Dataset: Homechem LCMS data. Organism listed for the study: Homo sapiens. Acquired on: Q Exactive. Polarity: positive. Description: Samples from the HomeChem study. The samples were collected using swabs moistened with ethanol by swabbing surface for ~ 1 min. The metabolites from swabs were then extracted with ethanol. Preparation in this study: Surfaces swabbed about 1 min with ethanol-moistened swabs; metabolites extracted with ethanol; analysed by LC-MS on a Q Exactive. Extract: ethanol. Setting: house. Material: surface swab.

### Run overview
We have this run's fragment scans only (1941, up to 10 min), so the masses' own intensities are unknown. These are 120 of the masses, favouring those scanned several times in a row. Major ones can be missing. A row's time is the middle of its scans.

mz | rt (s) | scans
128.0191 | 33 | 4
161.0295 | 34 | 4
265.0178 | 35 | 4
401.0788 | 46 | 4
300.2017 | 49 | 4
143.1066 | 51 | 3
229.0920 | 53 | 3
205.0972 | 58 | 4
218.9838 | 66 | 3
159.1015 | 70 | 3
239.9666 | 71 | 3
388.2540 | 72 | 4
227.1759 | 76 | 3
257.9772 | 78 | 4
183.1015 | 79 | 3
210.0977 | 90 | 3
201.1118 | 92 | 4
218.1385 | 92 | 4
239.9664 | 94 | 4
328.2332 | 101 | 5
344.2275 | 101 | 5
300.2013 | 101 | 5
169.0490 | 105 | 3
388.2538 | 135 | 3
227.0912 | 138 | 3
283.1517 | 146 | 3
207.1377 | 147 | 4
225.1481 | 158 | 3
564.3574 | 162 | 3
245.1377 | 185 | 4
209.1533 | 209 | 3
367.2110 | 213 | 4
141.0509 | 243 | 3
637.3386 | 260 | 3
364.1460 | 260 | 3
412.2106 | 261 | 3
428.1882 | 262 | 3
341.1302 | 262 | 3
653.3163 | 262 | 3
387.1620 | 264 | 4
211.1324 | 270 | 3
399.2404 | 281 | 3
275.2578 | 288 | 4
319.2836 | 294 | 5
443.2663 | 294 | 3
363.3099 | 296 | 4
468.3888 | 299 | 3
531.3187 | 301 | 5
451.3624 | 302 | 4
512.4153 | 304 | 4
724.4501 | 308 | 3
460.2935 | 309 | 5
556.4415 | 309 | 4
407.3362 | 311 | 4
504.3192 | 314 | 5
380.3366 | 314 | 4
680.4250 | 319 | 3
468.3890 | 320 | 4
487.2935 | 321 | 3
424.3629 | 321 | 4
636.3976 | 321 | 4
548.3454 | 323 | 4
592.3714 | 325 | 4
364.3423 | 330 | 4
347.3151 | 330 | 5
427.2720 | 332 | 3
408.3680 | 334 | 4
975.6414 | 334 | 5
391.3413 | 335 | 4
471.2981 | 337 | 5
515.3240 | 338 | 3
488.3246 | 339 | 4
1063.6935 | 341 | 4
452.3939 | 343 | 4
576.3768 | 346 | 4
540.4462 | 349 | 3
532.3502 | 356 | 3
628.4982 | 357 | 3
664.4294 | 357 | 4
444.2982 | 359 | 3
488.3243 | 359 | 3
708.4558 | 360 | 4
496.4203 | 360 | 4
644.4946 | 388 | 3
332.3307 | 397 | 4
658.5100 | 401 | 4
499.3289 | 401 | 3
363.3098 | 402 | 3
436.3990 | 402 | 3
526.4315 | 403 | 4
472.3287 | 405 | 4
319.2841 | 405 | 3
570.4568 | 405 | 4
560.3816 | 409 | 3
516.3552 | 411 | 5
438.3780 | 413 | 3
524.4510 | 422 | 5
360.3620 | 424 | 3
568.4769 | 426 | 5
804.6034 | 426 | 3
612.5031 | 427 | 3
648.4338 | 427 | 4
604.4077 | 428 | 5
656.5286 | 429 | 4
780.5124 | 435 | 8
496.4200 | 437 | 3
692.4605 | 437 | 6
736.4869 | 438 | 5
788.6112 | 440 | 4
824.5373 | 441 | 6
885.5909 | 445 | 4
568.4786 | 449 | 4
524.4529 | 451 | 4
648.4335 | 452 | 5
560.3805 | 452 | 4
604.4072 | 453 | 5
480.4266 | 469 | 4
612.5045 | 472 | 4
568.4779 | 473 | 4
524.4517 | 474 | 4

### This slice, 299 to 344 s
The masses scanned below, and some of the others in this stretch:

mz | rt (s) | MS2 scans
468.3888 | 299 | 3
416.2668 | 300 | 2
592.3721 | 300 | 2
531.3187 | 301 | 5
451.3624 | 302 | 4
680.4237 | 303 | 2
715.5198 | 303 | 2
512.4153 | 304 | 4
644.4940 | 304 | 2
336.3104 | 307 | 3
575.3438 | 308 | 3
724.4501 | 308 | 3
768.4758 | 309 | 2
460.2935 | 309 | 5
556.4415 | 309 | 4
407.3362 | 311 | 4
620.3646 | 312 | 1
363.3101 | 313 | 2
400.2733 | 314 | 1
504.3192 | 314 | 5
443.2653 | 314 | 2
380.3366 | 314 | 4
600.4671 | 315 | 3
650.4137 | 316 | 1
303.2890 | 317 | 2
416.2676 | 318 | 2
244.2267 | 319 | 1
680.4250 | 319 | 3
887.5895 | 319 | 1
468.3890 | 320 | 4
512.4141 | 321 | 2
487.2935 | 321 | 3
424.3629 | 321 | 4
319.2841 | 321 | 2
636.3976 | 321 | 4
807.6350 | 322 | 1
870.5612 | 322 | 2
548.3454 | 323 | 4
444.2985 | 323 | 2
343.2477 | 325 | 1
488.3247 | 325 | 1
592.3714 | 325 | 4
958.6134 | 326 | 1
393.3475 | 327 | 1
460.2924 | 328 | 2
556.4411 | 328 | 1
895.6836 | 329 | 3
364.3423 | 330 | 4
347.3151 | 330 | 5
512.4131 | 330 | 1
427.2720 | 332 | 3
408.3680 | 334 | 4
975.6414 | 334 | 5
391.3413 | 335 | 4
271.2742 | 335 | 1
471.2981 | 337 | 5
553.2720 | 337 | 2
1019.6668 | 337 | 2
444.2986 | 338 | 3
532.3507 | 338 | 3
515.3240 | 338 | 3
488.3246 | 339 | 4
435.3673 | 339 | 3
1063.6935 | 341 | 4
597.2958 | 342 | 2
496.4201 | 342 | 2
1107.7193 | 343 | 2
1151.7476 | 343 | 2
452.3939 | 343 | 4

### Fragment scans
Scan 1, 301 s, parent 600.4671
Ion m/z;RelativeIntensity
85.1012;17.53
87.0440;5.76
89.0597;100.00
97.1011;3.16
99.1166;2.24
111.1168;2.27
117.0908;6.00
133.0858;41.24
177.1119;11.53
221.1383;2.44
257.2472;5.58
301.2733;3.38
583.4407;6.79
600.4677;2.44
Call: [M+NH4]+ of C30H62O10; a weak lead is CCCCCCCCCCOCC(C)OCC(C)OCCOCCOCCOCCOCCOCCOCCO or something close to it. Confidence 0.50. Likely class: Organooxygen compounds.
Fragment ions:
- m/z 85.1012 C6H13+
- m/z 87.0440 C4H7O2+
- m/z 89.0597 C4H9O2+
- m/z 117.0908 C6H13O2+
- m/z 177.1119 C8H17O4+
- m/z 257.2472 C16H33O2+
- m/z 583.4407 C30H63O10+ (NH3 lost)
- m/z 600.4677 C30H66NO10+ precursor

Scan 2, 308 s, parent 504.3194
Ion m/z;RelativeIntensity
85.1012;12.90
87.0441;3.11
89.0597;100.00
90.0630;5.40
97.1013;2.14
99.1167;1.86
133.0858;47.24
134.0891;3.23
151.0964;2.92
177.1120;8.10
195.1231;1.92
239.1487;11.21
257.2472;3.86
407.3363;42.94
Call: Likely C12-alkyl-5-ethoxy-sulfate, CCCCCCCCCCCCOCCOCCOCCOCCOCCOS(=O)(=O)O or a close isomer (C22H46O9S, [M+NH4]+). Confidence 0.74. Likely class: Organic sulfuric acids and derivatives.
Fragment ions:
- m/z 85.1012 C6H13+
- m/z 89.0597 C4H9O2+
- m/z 177.1120 C8H17O4+
- m/z 239.1487 C10H23O6+
- m/z 407.3363 C22H47O6+ (H3NO3S lost)

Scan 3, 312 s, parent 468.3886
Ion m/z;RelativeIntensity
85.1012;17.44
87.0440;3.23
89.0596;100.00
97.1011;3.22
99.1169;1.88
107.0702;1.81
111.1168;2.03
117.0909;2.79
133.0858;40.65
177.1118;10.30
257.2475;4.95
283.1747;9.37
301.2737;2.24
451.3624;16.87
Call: Ion C24H54NO7+, likely [M+NH4]+ of C24H50O7; structure open. Confidence 0.82.
Candidates for C24H50O7 [M+NH4]+, with the chance of each:
- 0.38 Hexaethylene glycol monododecyl ether, CCCCCCCCCCCCOCCOCCOCCOCCOCCOCCO
- 0.05 CCCCCCCCCCC(C)OCCOCCOCCOCCOCCOCCO (in silico)
- 0.57 something else
Fragment ions:
- m/z 85.1012 C6H13+
- m/z 257.2475 C16H33O2+
- m/z 283.1747 C12H27O7+
- m/z 451.3624 C24H51O7+ (NH3 lost)

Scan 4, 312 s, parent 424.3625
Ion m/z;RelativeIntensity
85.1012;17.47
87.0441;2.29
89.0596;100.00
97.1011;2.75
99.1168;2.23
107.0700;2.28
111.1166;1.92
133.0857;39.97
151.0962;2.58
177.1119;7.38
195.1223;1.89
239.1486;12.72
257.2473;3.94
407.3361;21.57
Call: Likely Laureth-5, CCCCCCCCCCCCOCCOCCOCCOCCOCCO or a close isomer (C22H46O6, [M+NH4]+). Confidence 0.82. Likely class: Organooxygen compounds.
Fragment ions:
- m/z 85.1012 C6H13+
- m/z 239.1486 C10H23O6+
- m/z 407.3361 C22H47O6+ (NH3 lost)

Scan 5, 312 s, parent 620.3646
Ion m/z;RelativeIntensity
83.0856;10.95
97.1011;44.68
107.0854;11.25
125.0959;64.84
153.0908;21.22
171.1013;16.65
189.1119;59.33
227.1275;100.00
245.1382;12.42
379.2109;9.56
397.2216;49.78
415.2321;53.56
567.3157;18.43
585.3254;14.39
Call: Ion formula probably C30H54NO12+.
Fragment ions:
- m/z 83.0856 C6H11+
- m/z 97.1011 C7H13+
- m/z 107.0854 C8H11+
- m/z 125.0959 C8H13O+
- m/z 153.0908 C9H13O2+
- m/z 171.1013 C9H15O3+
- m/z 189.1119 C9H17O4+
- m/z 227.1275 C12H19O4+
- m/z 245.1382 C12H21O5+
- m/z 397.2216 C21H33O7+
- m/z 415.2321 C21H35O8+
- m/z 567.3157 C30H47O10+ (2 H2O + NH3 lost)
- m/z 585.3254 C30H49O11+ (H2O + NH3 lost)

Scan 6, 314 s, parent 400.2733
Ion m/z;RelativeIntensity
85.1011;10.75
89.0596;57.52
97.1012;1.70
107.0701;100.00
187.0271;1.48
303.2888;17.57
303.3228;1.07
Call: [M+NH4]+ of C18H38O6S; a weak lead is 2-(2-tetradecoxyethoxy)ethyl hydrogen sulfate, CCCCCCCCCCCCCCOCCOCCOS(=O)(=O)O or something close to it. Confidence 0.61. Likely class: Organic sulfuric acids and derivatives.
Fragment ions:
- m/z 85.1011 C6H13+
- m/z 89.0596 C4H9O2+
- m/z 107.0701 C4H11O3+
- m/z 303.2888 C18H39O3+ (H3NO3S lost)

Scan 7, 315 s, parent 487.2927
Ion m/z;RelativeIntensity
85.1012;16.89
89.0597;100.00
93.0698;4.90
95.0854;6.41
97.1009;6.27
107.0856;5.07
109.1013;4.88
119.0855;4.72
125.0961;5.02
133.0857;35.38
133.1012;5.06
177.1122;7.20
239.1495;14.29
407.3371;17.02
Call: [M+H]+ of C22H46O9S; a weak lead is C12-alkyl-5-ethoxy-sulfate, CCCCCCCCCCCCOCCOCCOCCOCCOCCOS(=O)(=O)O or something close to it. Confidence 0.58. Likely class: Organic sulfuric acids and derivatives.
Fragment ions:
- m/z 85.1012 C6H13+
- m/z 89.0597 C4H9O2+
- m/z 93.0698 C7H9+
- m/z 95.0854 C7H11+
- m/z 97.1009 C7H13+
- m/z 107.0856 C8H11+
- m/z 109.1013 C8H13+
- m/z 119.0855 C9H11+
- m/z 125.0961 C8H13O+
- m/z 177.1122 C8H17O4+
- m/z 239.1495 C10H23O6+
- m/z 407.3371 C22H47O6+ (SO3 lost)

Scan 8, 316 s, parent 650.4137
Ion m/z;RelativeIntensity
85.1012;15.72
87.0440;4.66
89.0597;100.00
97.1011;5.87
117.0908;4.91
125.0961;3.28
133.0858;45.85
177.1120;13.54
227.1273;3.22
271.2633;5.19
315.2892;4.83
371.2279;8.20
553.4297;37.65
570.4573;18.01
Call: [M+NH4]+ of C29H60O12S; a weak lead is CCCCCCCCCCCCCOCCOCCOCCOCCOCCOCCOCCOCCOS(=O)(=O)O or something close to it. Confidence 0.51. Likely class: Organic sulfuric acids and derivatives.
Candidates for C29H60O12S [M+NH4]+, with the chance of each:
- 0.40 CCCCCCCCCCCCCOCCOCCOCCOCCOCCOCCOCCOCCOS(=O)(=O)O
- 0.60 something else
Fragment ions:
- m/z 85.1012 C6H13+
- m/z 87.0440 C4H7O2+
- m/z 89.0597 C4H9O2+
- m/z 97.1011 C7H13+
- m/z 117.0908 C6H13O2+
- m/z 177.1120 C8H17O4+
- m/z 271.2633 C17H35O2+
- m/z 315.2892 C19H39O3+
- m/z 371.2279 C16H35O9+
- m/z 553.4297 C29H61O9+ (H3NO3S lost)

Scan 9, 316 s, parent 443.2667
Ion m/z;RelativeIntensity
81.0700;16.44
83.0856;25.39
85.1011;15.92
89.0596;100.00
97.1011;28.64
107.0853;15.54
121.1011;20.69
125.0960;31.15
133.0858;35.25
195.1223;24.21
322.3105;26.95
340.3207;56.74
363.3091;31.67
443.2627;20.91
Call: Ion formula probably C20H43O8S+. Confidence 0.59.
Candidates for C20H42O8S [M+H]+, with the chance of each:
- 0.38 CCCCCCCCCCCCOCCOCCOCCOCCOS(=O)(=O)O
- 0.62 something else
Fragment ions:
- m/z 81.0700 C6H9+
- m/z 83.0856 C6H11+
- m/z 85.1011 C6H13+
- m/z 89.0596 C4H9O2+
- m/z 97.1011 C7H13+
- m/z 107.0853 C8H11+
- m/z 121.1011 C9H13+
- m/z 125.0960 C8H13O+
- m/z 195.1223 C8H19O5+
- m/z 363.3091 C20H43O5+ (SO3 lost)
- m/z 443.2627 C20H43O8S+ precursor

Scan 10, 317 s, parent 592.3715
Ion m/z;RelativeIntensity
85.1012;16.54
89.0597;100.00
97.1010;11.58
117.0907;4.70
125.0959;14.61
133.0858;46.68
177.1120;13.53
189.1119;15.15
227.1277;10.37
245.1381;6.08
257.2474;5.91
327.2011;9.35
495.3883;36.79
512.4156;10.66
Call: [M+NH4]+ of C26H54O11S; a weak lead is CCCCCCCCCCCCOCCOCCOCCOCCOCCOCCOCCOS(=O)(=O)O or something close to it. Confidence 0.55. Likely class: Organic sulfuric acids and derivatives.
Fragment ions:
- m/z 85.1012 C6H13+
- m/z 89.0597 C4H9O2+
- m/z 97.1010 C7H13+
- m/z 117.0907 C6H13O2+
- m/z 125.0959 C8H13O+
- m/z 177.1120 C8H17O4+
- m/z 189.1119 C9H17O4+
- m/z 227.1277 C12H19O4+
- m/z 245.1381 C12H21O5+
- m/z 257.2474 C16H33O2+
- m/z 327.2011 C14H31O8+
- m/z 495.3883 C26H55O8+ (H3NO3S lost)

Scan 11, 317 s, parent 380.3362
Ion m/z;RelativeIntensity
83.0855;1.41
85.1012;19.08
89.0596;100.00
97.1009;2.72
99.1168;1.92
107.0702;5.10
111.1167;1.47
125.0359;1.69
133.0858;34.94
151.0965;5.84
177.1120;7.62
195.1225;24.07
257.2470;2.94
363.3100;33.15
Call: Likely 3,6,9,12-Tetraoxatetracosan-1-ol, CCCCCCCCCCCCOCCOCCOCCOCCO or a close isomer (C20H42O5, [M+NH4]+). Confidence 0.83. Likely class: Organooxygen compounds.
Fragment ions:
- m/z 85.1012 C6H13+
- m/z 107.0702 C4H11O3+
- m/z 151.0965 C6H15O4+
- m/z 195.1225 C8H19O5+
- m/z 363.3100 C20H43O5+ (NH3 lost)

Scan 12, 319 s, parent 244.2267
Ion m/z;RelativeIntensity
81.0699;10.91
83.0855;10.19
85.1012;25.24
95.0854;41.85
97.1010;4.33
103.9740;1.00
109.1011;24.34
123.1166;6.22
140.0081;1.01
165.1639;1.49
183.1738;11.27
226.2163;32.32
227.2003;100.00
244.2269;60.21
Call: [M+H]+ of C14H29NO2; a weak lead is N-lauroylethanolamine, CCCCCCCCCCCC(=O)NCCO or something close to it. Confidence 0.52. Likely class: Organonitrogen compounds.
Fragment ions:
- m/z 81.0699 C6H9+
- m/z 83.0855 C6H11+
- m/z 85.1012 C6H13+
- m/z 95.0854 C7H11+
- m/z 97.1010 C7H13+
- m/z 109.1011 C8H13+
- m/z 123.1166 C9H15+
- m/z 183.1738 C12H23O+ (C2H7NO lost)
- m/z 226.2163 C14H28NO+ (H2O lost)
- m/z 227.2003 C14H27O2+ (NH3 lost)
- m/z 244.2269 C14H30NO2+ precursor

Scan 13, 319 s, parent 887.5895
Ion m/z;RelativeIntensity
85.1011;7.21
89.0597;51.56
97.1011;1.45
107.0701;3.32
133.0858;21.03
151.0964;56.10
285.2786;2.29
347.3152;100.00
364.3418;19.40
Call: Low-mass fragments fit 151.0964 C6H15O4+, 89.0597 C4H9O2+, 85.1011 C6H13+. Often a marker: 89.0597 (polyethylene glycol unit); isomers are possible.

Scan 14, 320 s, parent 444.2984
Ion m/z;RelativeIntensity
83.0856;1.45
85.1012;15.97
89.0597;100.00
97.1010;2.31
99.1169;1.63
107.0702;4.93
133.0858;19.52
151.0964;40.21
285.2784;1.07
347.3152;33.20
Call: Likely 2-[2-(2-tetradecoxyethoxy)ethoxy]ethyl hydrogen sulfate, CCCCCCCCCCCCCCOCCOCCOCCOS(=O)(=O)O or a close isomer (C20H42O7S, [M+NH4]+). Confidence 0.72. Likely class: Organic sulfuric acids and derivatives.
Fragment ions:
- m/z 85.1012 C6H13+
- m/z 89.0597 C4H9O2+
- m/z 107.0702 C4H11O3+
- m/z 151.0964 C6H15O4+
- m/z 347.3152 C20H43O4+ (H3NO3S lost)

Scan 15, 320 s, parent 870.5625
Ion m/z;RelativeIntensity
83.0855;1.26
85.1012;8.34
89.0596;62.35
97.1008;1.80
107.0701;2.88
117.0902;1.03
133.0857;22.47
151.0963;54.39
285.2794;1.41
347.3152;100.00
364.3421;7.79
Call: Comes out with scan 14, and together they fit one molecule, C20H42O7S, as [M+NH4]+ there and [2M+NH4]+ here. [2M+NH4]+ of C20H42O7S; a weak lead is 2-[2-(2-tetradecoxyethoxy)ethoxy]ethyl hydrogen sulfate, CCCCCCCCCCCCCCOCCOCCOCCOS(=O)(=O)O or something close to it. Confidence 0.65. Likely class: Organic sulfuric acids and derivatives. Another ion of the same compound would help confirm this.
Fragment ions:
- m/z 85.1012 C6H13+
- m/z 89.0596 C4H9O2+
- m/z 151.0963 C6H15O4+
- m/z 347.3152 C20H43O4+

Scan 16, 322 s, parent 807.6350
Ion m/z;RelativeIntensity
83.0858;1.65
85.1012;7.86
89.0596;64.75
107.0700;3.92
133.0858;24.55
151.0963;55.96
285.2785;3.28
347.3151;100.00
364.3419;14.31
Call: Low-mass fragments fit 151.0963 C6H15O4+, 89.0596 C4H9O2+, 85.1012 C6H13+. Often a marker: 89.0596 (polyethylene glycol unit); isomers are possible.

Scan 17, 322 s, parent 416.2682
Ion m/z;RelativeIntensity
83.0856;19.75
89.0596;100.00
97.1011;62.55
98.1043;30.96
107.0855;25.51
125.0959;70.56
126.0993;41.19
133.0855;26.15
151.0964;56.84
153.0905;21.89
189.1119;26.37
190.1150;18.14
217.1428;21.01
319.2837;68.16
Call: [M+NH4]+ of C18H38O7S; a weak lead is 2-[2-(2-dodecoxyethoxy)ethoxy]ethyl hydrogen sulfate, CCCCCCCCCCCCOCCOCCOCCOS(=O)(=O)O or something close to it. Confidence 0.60. Likely class: Organic sulfuric acids and derivatives. This scan alone may not settle the call.
Fragment ions:
- m/z 83.0856 C6H11+
- m/z 89.0596 C4H9O2+
- m/z 97.1011 C7H13+
- m/z 107.0855 C8H11+
- m/z 125.0959 C8H13O+
- m/z 151.0964 C6H15O4+
- m/z 153.0905 C9H13O2+
- m/z 189.1119 C9H17O4+
- m/z 217.1428 C11H21O4+
- m/z 319.2837 C18H39O4+ (H3NO3S lost)

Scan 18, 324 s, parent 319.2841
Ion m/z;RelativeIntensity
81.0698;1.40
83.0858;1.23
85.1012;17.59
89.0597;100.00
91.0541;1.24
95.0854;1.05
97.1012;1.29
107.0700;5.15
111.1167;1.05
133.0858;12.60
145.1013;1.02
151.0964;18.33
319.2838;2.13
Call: Level 3: C18H38O4 | [M+H]+ | Triethylene Glycol Monododecyl Ether or isomer | CCCCCCCCCCCCOCCOCCOCCO Chain isomers are possible.
Fragment ions:
- m/z 85.1012 C6H13+
- m/z 97.1012 C7H13+
- m/z 107.0700 C4H11O3+
- m/z 151.0964 C6H15O4+
- m/z 319.2838 C18H39O4+ precursor

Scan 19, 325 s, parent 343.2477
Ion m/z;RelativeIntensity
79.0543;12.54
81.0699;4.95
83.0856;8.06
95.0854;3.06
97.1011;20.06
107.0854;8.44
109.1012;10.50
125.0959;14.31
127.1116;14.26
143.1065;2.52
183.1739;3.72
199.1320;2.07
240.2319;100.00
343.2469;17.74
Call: Ion formula probably C19H35O5+. Another ion of the same compound would help confirm this. Much of the strong signal is not assigned to this ion.

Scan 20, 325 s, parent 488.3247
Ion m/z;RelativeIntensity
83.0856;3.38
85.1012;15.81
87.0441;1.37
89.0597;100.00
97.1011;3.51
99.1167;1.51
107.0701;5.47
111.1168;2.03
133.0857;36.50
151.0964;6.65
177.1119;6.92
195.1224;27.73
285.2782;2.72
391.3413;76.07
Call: Likely CCCCCCCCCCCCCCOCCOCCOCCOCCOS(=O)(=O)O or a close isomer (C22H46O8S, [M+NH4]+). Confidence 0.74. Likely class: Organic sulfuric acids and derivatives.
Fragment ions:
- m/z 85.1012 C6H13+
- m/z 89.0597 C4H9O2+
- m/z 107.0701 C4H11O3+
- m/z 151.0964 C6H15O4+
- m/z 177.1119 C8H17O4+
- m/z 195.1224 C8H19O5+
- m/z 391.3413 C22H47O5+ (H3NO3S lost)

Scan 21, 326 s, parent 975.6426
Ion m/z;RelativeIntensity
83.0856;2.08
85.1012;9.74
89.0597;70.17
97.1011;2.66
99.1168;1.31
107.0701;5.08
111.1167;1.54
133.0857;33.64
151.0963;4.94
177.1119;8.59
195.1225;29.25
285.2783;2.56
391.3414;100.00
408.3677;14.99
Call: Low-mass fragments fit 107.0701 C4H11O3+, 89.0597 C4H9O2+, 85.1012 C6H13+. Often a marker: 89.0597 (polyethylene glycol unit); isomers are possible.

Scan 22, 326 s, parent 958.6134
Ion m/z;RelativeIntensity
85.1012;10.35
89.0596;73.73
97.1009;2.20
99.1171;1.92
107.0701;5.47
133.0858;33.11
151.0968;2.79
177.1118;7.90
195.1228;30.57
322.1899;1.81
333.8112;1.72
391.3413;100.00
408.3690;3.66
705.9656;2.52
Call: Elutes with scan 20, and the two masses fit one molecule, C22H46O8S, as [M+NH4]+ there and [2M+NH4]+ here. So this ion is probably C44H96NO16S2+.
Fragment ions:
- m/z 85.1012 C6H13+
- m/z 89.0596 C4H9O2+
- m/z 107.0701 C4H11O3+
- m/z 177.1118 C8H17O4+
- m/z 195.1228 C8H19O5+
- m/z 391.3413 C22H47O5+

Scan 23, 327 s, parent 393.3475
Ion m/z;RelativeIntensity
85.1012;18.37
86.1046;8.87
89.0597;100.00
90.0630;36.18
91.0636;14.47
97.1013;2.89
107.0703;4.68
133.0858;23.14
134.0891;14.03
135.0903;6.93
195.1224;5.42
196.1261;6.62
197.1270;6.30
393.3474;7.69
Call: Low-mass fragments fit 89.0597 C4H9O2+, 85.1012 C6H13+. Often a marker: 89.0597 (polyethylene glycol unit); isomers are possible.

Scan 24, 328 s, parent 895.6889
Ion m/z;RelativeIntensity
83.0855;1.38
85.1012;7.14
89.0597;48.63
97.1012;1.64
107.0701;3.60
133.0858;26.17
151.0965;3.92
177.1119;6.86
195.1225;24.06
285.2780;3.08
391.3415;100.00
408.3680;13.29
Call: Low-mass fragments fit 89.0597 C4H9O2+, 85.1012 C6H13+. Often a marker: 89.0597 (polyethylene glycol unit); isomers are possible.

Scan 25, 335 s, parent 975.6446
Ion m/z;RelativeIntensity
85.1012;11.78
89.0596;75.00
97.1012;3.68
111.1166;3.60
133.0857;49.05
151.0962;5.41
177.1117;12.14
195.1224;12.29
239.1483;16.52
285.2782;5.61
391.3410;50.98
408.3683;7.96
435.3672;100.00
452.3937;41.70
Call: Low-mass fragments fit 151.0962 C6H15O4+, 89.0596 C4H9O2+, 85.1012 C6H13+. Often a marker: 89.0596 (polyethylene glycol unit); isomers are possible.

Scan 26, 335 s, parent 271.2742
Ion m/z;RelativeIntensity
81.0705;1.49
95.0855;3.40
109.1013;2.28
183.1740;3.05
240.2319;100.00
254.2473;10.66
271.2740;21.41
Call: [M+H]+ of C16H34N2O; a weak lead is N-[3-(methylamino)propyl]dodecanamide, CCCCCCCCCCCC(=O)NCCCNC or something close to it. Confidence 0.67.
Fragment ions:
- m/z 240.2319 C15H30NO+ (CH5N lost)
- m/z 254.2473 C16H32NO+ (NH3 lost)
- m/z 271.2740 C16H35N2O+ precursor

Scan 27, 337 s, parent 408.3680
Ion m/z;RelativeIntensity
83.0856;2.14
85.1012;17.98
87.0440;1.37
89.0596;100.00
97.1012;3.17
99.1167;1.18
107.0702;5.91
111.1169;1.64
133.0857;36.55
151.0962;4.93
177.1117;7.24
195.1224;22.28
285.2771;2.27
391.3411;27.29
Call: [M+NH4]+ of C22H46O5; a weak lead is 2-[2-[2-(2-tetradecoxyethoxy)ethoxy]ethoxy]ethanol, CCCCCCCCCCCCCCOCCOCCOCCOCCO or something close to it. Confidence 0.69. Likely class: Organooxygen compounds.
Fragment ions:
- m/z 85.1012 C6H13+
- m/z 107.0702 C4H11O3+
- m/z 151.0962 C6H15O4+
- m/z 195.1224 C8H19O5+
- m/z 391.3411 C22H47O5+ (NH3 lost)

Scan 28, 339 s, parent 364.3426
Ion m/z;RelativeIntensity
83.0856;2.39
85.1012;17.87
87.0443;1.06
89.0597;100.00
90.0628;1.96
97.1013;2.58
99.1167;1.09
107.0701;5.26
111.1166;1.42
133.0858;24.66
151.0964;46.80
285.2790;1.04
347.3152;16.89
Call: [M+NH4]+ of C20H42O4; a weak lead is 2-[2-(2-tetradecoxyethoxy)ethoxy]ethanol, CCCCCCCCCCCCCCOCCOCCOCCO or something close to it. Confidence 0.61. Likely class: Organooxygen compounds.
Fragment ions:
- m/z 85.1012 C6H13+
- m/z 107.0701 C4H11O3+
- m/z 151.0964 C6H15O4+
- m/z 347.3152 C20H43O4+ (NH3 lost)

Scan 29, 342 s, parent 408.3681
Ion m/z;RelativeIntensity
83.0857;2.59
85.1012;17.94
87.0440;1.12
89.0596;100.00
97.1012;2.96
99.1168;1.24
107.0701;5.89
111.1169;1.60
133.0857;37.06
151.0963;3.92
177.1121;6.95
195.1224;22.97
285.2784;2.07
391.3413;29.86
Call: [M+NH4]+ of C22H46O5; a weak lead is 2-[2-[2-(2-tetradecoxyethoxy)ethoxy]ethoxy]ethanol, CCCCCCCCCCCCCCOCCOCCOCCOCCO or something close to it. Confidence 0.69. Likely class: Organooxygen compounds.
Fragment ions:
- m/z 85.1012 C6H13+
- m/z 107.0701 C4H11O3+
- m/z 195.1224 C8H19O5+
- m/z 391.3413 C22H47O5+ (NH3 lost)

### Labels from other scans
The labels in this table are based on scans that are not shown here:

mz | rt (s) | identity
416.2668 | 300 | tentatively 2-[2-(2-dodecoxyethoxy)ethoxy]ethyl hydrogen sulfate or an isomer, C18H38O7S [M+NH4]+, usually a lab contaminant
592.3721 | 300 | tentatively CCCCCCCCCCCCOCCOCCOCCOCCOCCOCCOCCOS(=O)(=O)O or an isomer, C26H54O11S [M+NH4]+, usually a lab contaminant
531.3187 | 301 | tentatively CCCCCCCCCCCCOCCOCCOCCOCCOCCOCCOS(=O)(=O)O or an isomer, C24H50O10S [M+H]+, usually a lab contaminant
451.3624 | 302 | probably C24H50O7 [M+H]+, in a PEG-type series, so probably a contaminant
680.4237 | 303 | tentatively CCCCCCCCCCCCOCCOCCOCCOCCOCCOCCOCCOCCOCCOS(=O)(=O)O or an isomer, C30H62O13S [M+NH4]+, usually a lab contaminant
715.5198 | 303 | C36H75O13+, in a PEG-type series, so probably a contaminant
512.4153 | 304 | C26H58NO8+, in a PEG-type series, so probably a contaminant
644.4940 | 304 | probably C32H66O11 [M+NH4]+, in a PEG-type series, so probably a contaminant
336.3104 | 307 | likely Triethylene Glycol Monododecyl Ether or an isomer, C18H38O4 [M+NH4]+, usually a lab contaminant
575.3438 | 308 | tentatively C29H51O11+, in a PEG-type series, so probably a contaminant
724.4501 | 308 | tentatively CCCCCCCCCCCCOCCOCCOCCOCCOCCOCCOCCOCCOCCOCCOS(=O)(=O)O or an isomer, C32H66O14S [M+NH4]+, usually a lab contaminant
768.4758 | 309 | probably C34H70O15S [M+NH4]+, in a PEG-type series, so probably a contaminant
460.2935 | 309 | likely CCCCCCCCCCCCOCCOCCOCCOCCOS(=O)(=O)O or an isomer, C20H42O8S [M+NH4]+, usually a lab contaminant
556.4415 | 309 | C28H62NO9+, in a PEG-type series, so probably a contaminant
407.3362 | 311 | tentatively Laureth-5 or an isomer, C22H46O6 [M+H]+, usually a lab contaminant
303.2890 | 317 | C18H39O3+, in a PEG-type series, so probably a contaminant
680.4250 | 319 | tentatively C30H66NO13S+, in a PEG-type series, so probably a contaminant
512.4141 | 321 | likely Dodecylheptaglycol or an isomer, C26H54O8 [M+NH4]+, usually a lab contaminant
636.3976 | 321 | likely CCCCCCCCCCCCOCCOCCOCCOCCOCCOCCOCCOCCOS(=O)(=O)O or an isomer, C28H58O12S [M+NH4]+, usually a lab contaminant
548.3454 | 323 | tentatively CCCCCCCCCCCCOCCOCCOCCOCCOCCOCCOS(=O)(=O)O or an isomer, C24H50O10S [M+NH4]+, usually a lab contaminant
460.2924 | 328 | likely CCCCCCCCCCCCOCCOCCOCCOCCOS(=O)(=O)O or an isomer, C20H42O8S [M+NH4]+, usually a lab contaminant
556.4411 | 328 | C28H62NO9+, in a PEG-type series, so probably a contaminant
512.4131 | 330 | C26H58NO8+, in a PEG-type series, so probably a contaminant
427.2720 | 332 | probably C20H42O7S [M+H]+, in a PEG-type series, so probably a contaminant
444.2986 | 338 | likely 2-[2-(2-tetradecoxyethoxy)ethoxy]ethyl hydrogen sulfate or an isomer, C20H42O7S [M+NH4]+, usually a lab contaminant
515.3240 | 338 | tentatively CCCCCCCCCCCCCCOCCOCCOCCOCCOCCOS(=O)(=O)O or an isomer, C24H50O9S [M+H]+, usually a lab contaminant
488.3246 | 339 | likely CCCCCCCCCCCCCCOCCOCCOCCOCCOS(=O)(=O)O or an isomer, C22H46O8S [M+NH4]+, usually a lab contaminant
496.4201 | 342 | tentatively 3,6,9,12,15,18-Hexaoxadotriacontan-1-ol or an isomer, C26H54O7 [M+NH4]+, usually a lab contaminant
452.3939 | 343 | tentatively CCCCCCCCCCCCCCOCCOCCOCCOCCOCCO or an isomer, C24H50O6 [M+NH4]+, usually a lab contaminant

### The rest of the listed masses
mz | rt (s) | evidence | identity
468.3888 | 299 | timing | probably [M+NH4]+ of the molecule that gives 451.3624 (C24H50O7), in a PEG-type series, so probably a contaminant
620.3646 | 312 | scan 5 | tentatively C30H54NO12+
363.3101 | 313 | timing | probably [M+H]+ of the molecule that gives 380.3366 (likely 3,6,9,12-Tetraoxatetracosan-1-ol or an isomer), usually a lab contaminant
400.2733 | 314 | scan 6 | tentatively 2-(2-tetradecoxyethoxy)ethyl hydrogen sulfate or an isomer, C18H38O6S [M+NH4]+, usually a lab contaminant
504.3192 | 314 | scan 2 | likely C12-alkyl-5-ethoxy-sulfate or an isomer, C22H46O9S [M+NH4]+, usually a lab contaminant
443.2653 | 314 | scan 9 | tentatively C20H43O8S+, in a PEG-type series, so probably a contaminant
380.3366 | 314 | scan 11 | likely 3,6,9,12-Tetraoxatetracosan-1-ol or an isomer, C20H42O5 [M+NH4]+, usually a lab contaminant
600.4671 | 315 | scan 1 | tentatively CCCCCCCCCCOCC(C)OCC(C)OCCOCCOCCOCCOCCOCCOCCO or an isomer, C30H62O10 [M+NH4]+, usually a lab contaminant
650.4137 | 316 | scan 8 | tentatively CCCCCCCCCCCCCOCCOCCOCCOCCOCCOCCOCCOCCOS(=O)(=O)O or an isomer, C29H60O12S [M+NH4]+, usually a lab contaminant
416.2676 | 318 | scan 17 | tentatively 2-[2-(2-dodecoxyethoxy)ethoxy]ethyl hydrogen sulfate or an isomer, C18H38O7S [M+NH4]+, usually a lab contaminant
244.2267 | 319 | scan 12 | tentatively N-lauroylethanolamine or an isomer, C14H29NO2 [M+H]+
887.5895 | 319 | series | likely an ethoxylated polymer, in a series with steps of C2H4O
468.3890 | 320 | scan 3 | probably C24H50O7 [M+NH4]+, in a PEG-type series, so probably a contaminant
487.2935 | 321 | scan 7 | tentatively C12-alkyl-5-ethoxy-sulfate or an isomer, C22H46O9S [M+H]+, usually a lab contaminant
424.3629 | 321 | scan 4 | likely Laureth-5 or an isomer, C22H46O6 [M+NH4]+, usually a lab contaminant
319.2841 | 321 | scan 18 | tentatively Triethylene Glycol Monododecyl Ether or an isomer, C18H38O4 [M+H]+, usually a lab contaminant
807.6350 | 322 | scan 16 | unknown
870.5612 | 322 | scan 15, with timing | probably [2M+NH4]+ of the molecule that gives 444.2985 (C20H42O7S), usually a lab contaminant
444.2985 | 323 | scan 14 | likely 2-[2-(2-tetradecoxyethoxy)ethoxy]ethyl hydrogen sulfate or an isomer, C20H42O7S [M+NH4]+, usually a lab contaminant
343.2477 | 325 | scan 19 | tentatively C19H35O5+ (the spectrum may be mixed)
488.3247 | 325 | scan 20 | likely CCCCCCCCCCCCCCOCCOCCOCCOCCOS(=O)(=O)O or an isomer, C22H46O8S [M+NH4]+, usually a lab contaminant
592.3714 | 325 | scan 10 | tentatively CCCCCCCCCCCCOCCOCCOCCOCCOCCOCCOCCOS(=O)(=O)O or an isomer, C26H54O11S [M+NH4]+, usually a lab contaminant
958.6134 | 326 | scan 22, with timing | probably [2M+NH4]+ of the molecule that gives 488.3247 (likely CCCCCCCCCCCCCCOCCOCCOCCOCCOS(=O)(=O)O or an isomer), usually a lab contaminant
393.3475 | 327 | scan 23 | unknown
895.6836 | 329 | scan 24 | unknown
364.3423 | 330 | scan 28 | tentatively 2-[2-(2-tetradecoxyethoxy)ethoxy]ethanol or an isomer, C20H42O4 [M+NH4]+, usually a lab contaminant
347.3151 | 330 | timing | probably [M+H]+ of the molecule that gives 364.3423 (tentatively 2-[2-(2-tetradecoxyethoxy)ethoxy]ethanol or an isomer), usually a lab contaminant
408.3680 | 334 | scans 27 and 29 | tentatively 2-[2-[2-(2-tetradecoxyethoxy)ethoxy]ethoxy]ethanol or an isomer, C22H46O5 [M+NH4]+, usually a lab contaminant
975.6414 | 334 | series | likely an ethoxylated polymer, in a series with steps of C2H4O
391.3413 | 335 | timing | probably [M+H]+ of the molecule that gives 408.3680 (C22H46O5), usually a lab contaminant
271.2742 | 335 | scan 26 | tentatively N-[3-(methylamino)propyl]dodecanamide or an isomer, C16H34N2O [M+H]+, usually a lab contaminant
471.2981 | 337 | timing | probably [M+H]+ of the molecule that gives 488.3246 (likely CCCCCCCCCCCCCCOCCOCCOCCOCCOS(=O)(=O)O or an isomer), usually a lab contaminant
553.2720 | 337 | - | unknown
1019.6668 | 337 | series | likely an ethoxylated polymer, in a series with steps of C2H4O
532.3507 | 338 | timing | probably [M+NH4]+ of the molecule that gives 515.3240 (tentatively CCCCCCCCCCCCCCOCCOCCOCCOCCOCCOS(=O)(=O)O or an isomer), usually a lab contaminant
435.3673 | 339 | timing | probably [M+H]+ of the molecule that gives 452.3939 (tentatively CCCCCCCCCCCCCCOCCOCCOCCOCCOCCO or an isomer), usually a lab contaminant
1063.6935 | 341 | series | likely an ethoxylated polymer, in a series with steps of C2H4O
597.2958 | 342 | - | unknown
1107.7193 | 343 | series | likely an ethoxylated polymer, in a series with steps of C2H4O
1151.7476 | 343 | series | likely an ethoxylated polymer, in a series with steps of C2H4O

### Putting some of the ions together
- At 302 s, 2 masses probably come from one molecule, C24H50O7, in a PEG-type series, so probably a contaminant: 451.3624 [M+H]+ and 468.3888 [M+NH4]+.
- At 314 s, 2 masses probably come from one molecule, likely 3,6,9,12-Tetraoxatetracosan-1-ol or an isomer (C20H42O5), usually a lab contaminant: 380.3366 [M+NH4]+ and 363.3101 [M+H]+.
- At 323 s, 2 masses probably come from one molecule, likely 2-[2-(2-tetradecoxyethoxy)ethoxy]ethyl hydrogen sulfate or an isomer (C20H42O7S), usually a lab contaminant: 444.2985 [M+NH4]+ and 870.5612 [2M+NH4]+.
- At 325 s, 2 masses probably come from one molecule, likely CCCCCCCCCCCCCCOCCOCCOCCOCCOS(=O)(=O)O or an isomer (C22H46O8S), usually a lab contaminant: 488.3247 [M+NH4]+ and 958.6134 [2M+NH4]+.
- At 330 s, 2 masses probably come from one molecule, tentatively 2-[2-(2-tetradecoxyethoxy)ethoxy]ethanol or an isomer (C20H42O4), usually a lab contaminant: 364.3423 [M+NH4]+ and 347.3151 [M+H]+.
- At 334 s, 2 masses probably come from one molecule, tentatively 2-[2-[2-(2-tetradecoxyethoxy)ethoxy]ethoxy]ethanol or an isomer (C22H46O5), usually a lab contaminant: 408.3680 [M+NH4]+ and 391.3413 [M+H]+.
- At 338 s, 2 masses probably come from one molecule, tentatively CCCCCCCCCCCCCCOCCOCCOCCOCCOCCOS(=O)(=O)O or an isomer (C24H50O9S), usually a lab contaminant: 515.3240 [M+H]+ and 532.3507 [M+NH4]+.
- At 339 s, 2 masses probably come from one molecule, likely CCCCCCCCCCCCCCOCCOCCOCCOCCOS(=O)(=O)O or an isomer (C22H46O8S), usually a lab contaminant: 488.3246 [M+NH4]+ and 471.2981 [M+H]+.
- At 343 s, 2 masses probably come from one molecule, tentatively CCCCCCCCCCCCCCOCCOCCOCCOCCOCCO or an isomer (C24H50O6), usually a lab contaminant: 452.3939 [M+NH4]+ and 435.3673 [M+H]+.